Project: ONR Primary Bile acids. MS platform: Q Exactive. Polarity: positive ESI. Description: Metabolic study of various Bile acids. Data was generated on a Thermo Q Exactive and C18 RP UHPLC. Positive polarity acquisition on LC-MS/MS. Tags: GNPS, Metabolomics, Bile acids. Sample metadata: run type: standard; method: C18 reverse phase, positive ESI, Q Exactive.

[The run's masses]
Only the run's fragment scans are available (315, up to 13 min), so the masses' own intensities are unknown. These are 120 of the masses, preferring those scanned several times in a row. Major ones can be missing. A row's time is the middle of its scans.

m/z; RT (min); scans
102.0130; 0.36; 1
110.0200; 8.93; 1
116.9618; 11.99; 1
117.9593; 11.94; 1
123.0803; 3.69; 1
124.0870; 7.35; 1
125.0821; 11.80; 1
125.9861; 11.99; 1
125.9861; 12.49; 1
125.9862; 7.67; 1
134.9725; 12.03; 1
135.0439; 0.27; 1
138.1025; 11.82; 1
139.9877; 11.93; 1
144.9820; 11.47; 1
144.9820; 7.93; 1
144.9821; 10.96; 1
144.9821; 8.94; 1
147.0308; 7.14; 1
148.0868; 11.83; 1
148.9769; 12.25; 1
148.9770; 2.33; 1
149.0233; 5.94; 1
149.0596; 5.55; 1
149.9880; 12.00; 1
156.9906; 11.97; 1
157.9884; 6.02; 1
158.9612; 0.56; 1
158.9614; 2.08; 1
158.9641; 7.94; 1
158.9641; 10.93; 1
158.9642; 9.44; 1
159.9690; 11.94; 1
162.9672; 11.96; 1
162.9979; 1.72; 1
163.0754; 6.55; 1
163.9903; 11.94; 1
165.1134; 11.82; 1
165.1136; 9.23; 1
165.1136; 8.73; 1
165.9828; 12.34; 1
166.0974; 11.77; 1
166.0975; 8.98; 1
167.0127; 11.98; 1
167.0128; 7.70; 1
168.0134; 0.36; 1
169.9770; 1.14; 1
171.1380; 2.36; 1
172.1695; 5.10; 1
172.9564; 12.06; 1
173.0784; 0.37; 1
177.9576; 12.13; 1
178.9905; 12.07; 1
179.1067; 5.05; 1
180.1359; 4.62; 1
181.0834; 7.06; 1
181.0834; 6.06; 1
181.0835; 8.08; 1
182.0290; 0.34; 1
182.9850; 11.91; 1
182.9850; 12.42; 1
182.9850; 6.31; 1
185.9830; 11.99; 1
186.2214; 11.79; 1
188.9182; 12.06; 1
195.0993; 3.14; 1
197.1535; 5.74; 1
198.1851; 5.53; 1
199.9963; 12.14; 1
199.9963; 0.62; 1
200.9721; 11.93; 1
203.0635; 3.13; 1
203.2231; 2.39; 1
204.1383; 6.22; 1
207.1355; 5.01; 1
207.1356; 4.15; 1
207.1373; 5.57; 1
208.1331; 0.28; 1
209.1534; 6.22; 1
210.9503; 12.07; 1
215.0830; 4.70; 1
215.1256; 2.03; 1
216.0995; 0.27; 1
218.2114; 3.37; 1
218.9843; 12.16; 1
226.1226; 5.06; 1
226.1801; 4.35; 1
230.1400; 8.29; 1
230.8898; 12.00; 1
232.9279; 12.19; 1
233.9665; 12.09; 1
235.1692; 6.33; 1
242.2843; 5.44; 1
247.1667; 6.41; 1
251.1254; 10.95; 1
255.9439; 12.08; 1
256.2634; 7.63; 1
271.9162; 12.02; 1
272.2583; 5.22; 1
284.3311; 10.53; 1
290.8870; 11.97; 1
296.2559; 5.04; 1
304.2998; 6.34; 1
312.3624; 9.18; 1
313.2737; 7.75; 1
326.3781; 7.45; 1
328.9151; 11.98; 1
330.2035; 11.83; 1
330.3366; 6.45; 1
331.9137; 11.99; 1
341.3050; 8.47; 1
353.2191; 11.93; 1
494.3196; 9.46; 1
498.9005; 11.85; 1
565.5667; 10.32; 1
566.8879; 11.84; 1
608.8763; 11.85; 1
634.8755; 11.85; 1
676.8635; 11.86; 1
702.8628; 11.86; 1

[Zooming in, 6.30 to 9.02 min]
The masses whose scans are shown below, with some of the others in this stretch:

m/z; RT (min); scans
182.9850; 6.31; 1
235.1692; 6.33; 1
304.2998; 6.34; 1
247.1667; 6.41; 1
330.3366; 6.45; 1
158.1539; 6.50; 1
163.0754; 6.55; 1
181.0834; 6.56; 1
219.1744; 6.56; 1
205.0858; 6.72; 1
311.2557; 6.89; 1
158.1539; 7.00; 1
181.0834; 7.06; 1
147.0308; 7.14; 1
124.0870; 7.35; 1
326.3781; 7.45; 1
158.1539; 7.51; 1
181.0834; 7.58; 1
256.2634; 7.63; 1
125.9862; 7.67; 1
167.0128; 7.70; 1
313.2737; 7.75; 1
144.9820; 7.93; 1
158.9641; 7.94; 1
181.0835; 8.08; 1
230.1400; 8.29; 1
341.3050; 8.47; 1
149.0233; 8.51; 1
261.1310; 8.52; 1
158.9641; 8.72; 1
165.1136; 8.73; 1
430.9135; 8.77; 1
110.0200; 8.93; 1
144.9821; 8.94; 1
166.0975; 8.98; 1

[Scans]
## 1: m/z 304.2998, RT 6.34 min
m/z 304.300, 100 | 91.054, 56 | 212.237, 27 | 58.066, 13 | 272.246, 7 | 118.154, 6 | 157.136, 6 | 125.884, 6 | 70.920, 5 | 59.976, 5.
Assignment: Benzododecinium, CCCCCCCCCCCC[N+](C)(C)Cc1ccccc1 or a close isomer (C21H38N, [M]+).
Annotated peaks: 58.066 = C3H8N+; 91.054 = C7H7+; 212.237 = C14H30N+ loss of C7H8; 304.300 = C21H38N+ precursor

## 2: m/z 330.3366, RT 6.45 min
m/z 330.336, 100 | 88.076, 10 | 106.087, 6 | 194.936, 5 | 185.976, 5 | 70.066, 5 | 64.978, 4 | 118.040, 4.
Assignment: Ion formula C20H44NO2+; adduct and structure open.
Ranked candidates: 2-[hexadecyl(2-hydroxyethyl)amino]ethanol, CCCCCCCCCCCCCCCCN(CCO)CCO as [M+H]+ (29%); eicosanoate, CCCCCCCCCCCCCCCCCCCC(=O)O as [M+NH4]+ (7%); other (64%)
Annotated peaks: 70.066 = C4H8N+; 88.076 = C4H10NO+; 106.087 = C4H12NO2+; 330.336 = C20H44NO2+ precursor

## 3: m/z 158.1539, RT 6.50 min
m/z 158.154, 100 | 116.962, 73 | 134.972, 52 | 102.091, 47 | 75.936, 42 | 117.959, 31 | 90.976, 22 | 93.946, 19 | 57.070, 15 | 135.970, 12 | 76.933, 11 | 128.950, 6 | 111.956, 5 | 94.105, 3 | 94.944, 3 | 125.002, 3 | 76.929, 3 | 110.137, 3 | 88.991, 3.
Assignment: Best ion formula, uncertain: C9H20NO+. Some main peaks are unassigned, so the spectrum may be mixed.

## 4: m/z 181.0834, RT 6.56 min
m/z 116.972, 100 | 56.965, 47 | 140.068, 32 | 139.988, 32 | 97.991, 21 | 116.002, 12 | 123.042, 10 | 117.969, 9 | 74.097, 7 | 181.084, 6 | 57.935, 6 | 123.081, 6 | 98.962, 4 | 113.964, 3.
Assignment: Not annotated.

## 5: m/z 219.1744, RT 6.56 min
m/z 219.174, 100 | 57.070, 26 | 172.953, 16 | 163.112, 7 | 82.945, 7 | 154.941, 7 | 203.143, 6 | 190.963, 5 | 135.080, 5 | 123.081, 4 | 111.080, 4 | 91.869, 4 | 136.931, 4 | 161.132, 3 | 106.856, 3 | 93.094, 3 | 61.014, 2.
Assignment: C15H23O+; most likely C15H22O as [M+H]+. No structure assigned.
Ranked candidates for C15H22O [M+H]+: 3,5-Di-tert-butylbenzaldehyde, CC(C)(C)c1cc(C=O)cc(C(C)(C)C)c1 (40%); other (60%)
Annotated peaks: 57.070 = C4H9+; 111.080 = C7H11O+; 123.081 = C8H11O+ loss of C7H12; 135.080 = C9H11O+ loss of C6H12; 161.132 = C12H17+ loss of C3H6O; 163.112 = C11H15O+ loss of C4H8; 203.143 = C14H19O+ loss of CH4; 219.174 = C15H23O+ precursor

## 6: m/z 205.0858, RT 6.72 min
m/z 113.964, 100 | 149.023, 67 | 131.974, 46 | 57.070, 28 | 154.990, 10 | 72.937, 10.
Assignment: Ion formula C12H13O3+; adduct and structure open. Some main peaks are unassigned, so the spectrum may be mixed.

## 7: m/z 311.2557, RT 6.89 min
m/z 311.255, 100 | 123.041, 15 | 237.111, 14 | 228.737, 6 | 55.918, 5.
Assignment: A weak lead: MG O-14:0, C17H36O3, [M+Na]+.

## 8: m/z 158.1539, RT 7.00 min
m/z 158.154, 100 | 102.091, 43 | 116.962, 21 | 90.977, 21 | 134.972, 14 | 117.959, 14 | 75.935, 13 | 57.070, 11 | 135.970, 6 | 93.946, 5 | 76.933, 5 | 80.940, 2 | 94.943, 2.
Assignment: C9H20NO+; most likely C9H19NO as [M+H]+. No structure assigned.

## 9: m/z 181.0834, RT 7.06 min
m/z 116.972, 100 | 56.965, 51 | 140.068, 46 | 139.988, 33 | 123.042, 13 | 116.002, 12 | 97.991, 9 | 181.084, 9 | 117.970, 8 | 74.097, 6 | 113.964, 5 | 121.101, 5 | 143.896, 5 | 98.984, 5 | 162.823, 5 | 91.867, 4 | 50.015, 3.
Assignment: No confident match or formula.

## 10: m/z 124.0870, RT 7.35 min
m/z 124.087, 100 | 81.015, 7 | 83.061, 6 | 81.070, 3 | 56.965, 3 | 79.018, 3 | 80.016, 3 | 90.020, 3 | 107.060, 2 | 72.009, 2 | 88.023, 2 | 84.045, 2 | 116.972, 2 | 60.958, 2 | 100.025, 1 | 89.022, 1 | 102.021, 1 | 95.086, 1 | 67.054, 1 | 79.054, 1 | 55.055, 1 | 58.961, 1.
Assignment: Ion formula C6H10N3+; adduct and structure open.

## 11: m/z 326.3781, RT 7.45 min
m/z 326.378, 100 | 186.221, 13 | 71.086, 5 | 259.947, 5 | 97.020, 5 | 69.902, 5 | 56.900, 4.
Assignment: Tentatively Didecyl-dimethylammonium, CCCCCCCCCC[N+](C)(C)CCCCCCCCCC or a related isomer (C22H48N, [M]+).

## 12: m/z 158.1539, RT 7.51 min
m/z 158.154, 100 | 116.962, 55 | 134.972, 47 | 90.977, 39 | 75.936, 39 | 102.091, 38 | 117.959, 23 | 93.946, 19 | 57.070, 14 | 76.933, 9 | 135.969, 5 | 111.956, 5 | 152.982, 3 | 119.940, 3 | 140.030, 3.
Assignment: Best ion formula, uncertain: C9H20NO+. Some main peaks are unassigned, so the spectrum may be mixed.

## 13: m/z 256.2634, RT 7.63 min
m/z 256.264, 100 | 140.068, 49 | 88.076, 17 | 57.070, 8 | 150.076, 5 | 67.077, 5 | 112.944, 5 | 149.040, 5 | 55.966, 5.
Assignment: C16H34NO+; most likely C16H33NO as [M+H]+. No structure assigned.

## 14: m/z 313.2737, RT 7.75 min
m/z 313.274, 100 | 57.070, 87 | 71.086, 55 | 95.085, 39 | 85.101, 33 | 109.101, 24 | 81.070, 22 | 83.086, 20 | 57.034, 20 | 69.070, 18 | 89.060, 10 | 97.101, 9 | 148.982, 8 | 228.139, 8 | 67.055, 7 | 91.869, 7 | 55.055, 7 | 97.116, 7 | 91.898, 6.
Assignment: Ion formula C19H37O3+; adduct and structure open.
Annotated peaks: 55.055 = C4H7+; 57.034 = C3H5O+; 57.070 = C4H9+; 67.055 = C5H7+; 69.070 = C5H9+; 71.086 = C5H11+; 81.070 = C6H9+; 83.086 = C6H11+; 85.101 = C6H13+; 95.085 = C7H11+; 97.101 = C7H13+; 109.101 = C8H13+; 313.274 = C19H37O3+ precursor

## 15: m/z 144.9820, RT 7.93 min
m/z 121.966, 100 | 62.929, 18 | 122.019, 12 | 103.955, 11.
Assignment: Reads as inorganic or metal-containing ion.

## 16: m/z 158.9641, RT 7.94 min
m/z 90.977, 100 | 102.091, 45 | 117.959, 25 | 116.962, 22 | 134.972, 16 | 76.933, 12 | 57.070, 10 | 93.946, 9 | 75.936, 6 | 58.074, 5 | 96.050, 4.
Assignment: Reads as salt cluster ion.

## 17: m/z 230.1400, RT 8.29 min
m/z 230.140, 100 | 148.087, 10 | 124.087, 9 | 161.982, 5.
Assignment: Best ion formula, uncertain: C12H16N5+.
Annotated peaks: 124.087 = C6H10N3+; 148.087 = C8H10N3+ loss of C4H6N2; 230.140 = C12H16N5+ precursor

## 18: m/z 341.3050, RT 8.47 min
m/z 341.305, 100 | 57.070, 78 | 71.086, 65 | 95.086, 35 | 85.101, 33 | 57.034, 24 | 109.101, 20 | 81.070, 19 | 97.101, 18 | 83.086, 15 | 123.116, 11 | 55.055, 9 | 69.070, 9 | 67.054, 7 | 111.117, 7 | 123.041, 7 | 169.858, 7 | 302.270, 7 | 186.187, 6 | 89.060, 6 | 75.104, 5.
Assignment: Likely the lipid MG 18:0 (C21H42O4, [M+H-H2O]+).
Annotated peaks: 55.055 = C4H7+; 57.034 = C3H5O+; 57.070 = C4H9+; 67.054 = C5H7+; 69.070 = C5H9+; 71.086 = C5H11+; 81.070 = C6H9+; 83.086 = C6H11+; 85.101 = C6H13+; 95.086 = C7H11+; 97.101 = C7H13+; 109.101 = C8H13+; 111.117 = C8H15+; 123.116 = C9H15+; 341.305 = C21H41O3+ precursor

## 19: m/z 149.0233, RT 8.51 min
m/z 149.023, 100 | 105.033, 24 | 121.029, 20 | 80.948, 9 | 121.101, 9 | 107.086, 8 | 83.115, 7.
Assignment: Ion formula C8H5O3+; adduct and structure open.
Annotated peaks: 105.033 = C7H5O+ loss of CO2; 121.029 = C7H5O2+ loss of CO; 149.023 = C8H5O3+ precursor

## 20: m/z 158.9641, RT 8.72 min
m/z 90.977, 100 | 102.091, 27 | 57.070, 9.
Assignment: Reads as salt cluster ion.

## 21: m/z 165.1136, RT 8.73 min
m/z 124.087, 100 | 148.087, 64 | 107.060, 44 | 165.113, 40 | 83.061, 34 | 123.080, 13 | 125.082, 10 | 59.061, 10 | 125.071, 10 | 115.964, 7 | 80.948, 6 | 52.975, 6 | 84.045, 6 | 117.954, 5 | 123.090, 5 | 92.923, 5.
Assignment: Ion formula C8H13N4+; adduct and structure open.
Annotated peaks: 59.061 = C2H7N2+; 83.061 = C4H7N2+ loss of C4H6N2; 107.060 = C6H7N2+ loss of C2H6N2; 124.087 = C6H10N3+ loss of C2H3N; 125.082 = C5H9N4+ loss of C3H4; 148.087 = C8H10N3+ loss of NH3; 165.113 = C8H13N4+ precursor

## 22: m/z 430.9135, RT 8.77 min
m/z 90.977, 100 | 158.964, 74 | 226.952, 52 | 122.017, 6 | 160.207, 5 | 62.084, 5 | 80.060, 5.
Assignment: Reads as salt cluster ion.

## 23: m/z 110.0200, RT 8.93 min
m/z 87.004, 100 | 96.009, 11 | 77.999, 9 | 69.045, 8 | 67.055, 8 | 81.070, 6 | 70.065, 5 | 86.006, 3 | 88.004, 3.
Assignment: Unassigned.

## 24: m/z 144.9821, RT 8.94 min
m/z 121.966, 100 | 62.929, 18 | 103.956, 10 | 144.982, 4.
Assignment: Reads as inorganic or metal-containing ion.

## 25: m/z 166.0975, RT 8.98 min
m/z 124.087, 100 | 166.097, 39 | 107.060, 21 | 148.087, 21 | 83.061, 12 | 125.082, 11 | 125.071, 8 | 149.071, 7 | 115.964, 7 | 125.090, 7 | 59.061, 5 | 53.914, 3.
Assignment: C8H12N3O+; most likely C8H11N3O as [M+H]+. No structure assigned.
Annotated peaks: 59.061 = C2H7N2+; 83.061 = C4H7N2+ loss of C4H5NO; 107.060 = C6H7N2+ loss of C2H5NO; 124.087 = C6H10N3+ loss of C2H2O; 125.071 = C6H9N2O+ loss of C2H3N; 148.087 = C8H10N3+ loss of H2O; 149.071 = C8H9N2O+ loss of NH3; 166.097 = C8H12N3O+ precursor

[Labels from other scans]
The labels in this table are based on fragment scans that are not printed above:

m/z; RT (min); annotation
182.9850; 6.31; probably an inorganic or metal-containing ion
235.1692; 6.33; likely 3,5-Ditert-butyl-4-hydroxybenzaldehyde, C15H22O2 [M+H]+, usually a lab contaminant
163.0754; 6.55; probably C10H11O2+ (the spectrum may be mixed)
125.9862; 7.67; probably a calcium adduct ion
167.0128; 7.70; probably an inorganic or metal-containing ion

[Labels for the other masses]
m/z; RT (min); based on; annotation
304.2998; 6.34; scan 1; Benzododecinium or an isomer, C21H38N [M]+, usually a lab contaminant
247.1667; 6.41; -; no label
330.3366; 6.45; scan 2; C20H44NO2+
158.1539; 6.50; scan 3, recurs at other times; tentatively C9H20NO+ (the spectrum may be mixed) (perhaps background, or a peak's tail)
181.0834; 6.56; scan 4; no label
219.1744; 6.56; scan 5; probably C15H22O [M+H]+
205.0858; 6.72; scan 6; probably C12H13O3+ (the spectrum may be mixed)
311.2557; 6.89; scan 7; tentatively MG O-14:0, C17H36O3 [M+Na]+
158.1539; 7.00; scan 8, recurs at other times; probably C9H19NO [M+H]+ (perhaps background, or a peak's tail)
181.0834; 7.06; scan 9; no label
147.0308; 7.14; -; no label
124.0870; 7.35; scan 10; probably C6H10N3+
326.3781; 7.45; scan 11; tentatively Didecyl-dimethylammonium or an isomer, C22H48N [M]+, usually a lab contaminant
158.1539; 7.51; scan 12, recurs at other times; tentatively C9H20NO+ (the spectrum may be mixed) (perhaps background, or a peak's tail)
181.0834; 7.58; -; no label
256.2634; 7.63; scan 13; probably C16H33NO [M+H]+
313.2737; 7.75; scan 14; C19H37O3+
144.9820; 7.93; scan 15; probably an inorganic or metal-containing ion
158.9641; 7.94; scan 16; probably a salt cluster ion
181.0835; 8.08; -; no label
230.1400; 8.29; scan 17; tentatively C12H16N5+
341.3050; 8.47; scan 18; likely MG 18:0, C21H42O4 [M+H-H2O]+
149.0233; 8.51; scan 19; C8H5O3+
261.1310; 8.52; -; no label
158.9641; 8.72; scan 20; probably a salt cluster ion
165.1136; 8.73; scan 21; C8H13N4+
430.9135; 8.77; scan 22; probably a salt cluster ion
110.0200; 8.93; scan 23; no label
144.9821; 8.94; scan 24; probably an inorganic or metal-containing ion
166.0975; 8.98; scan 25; probably C8H11N3O [M+H]+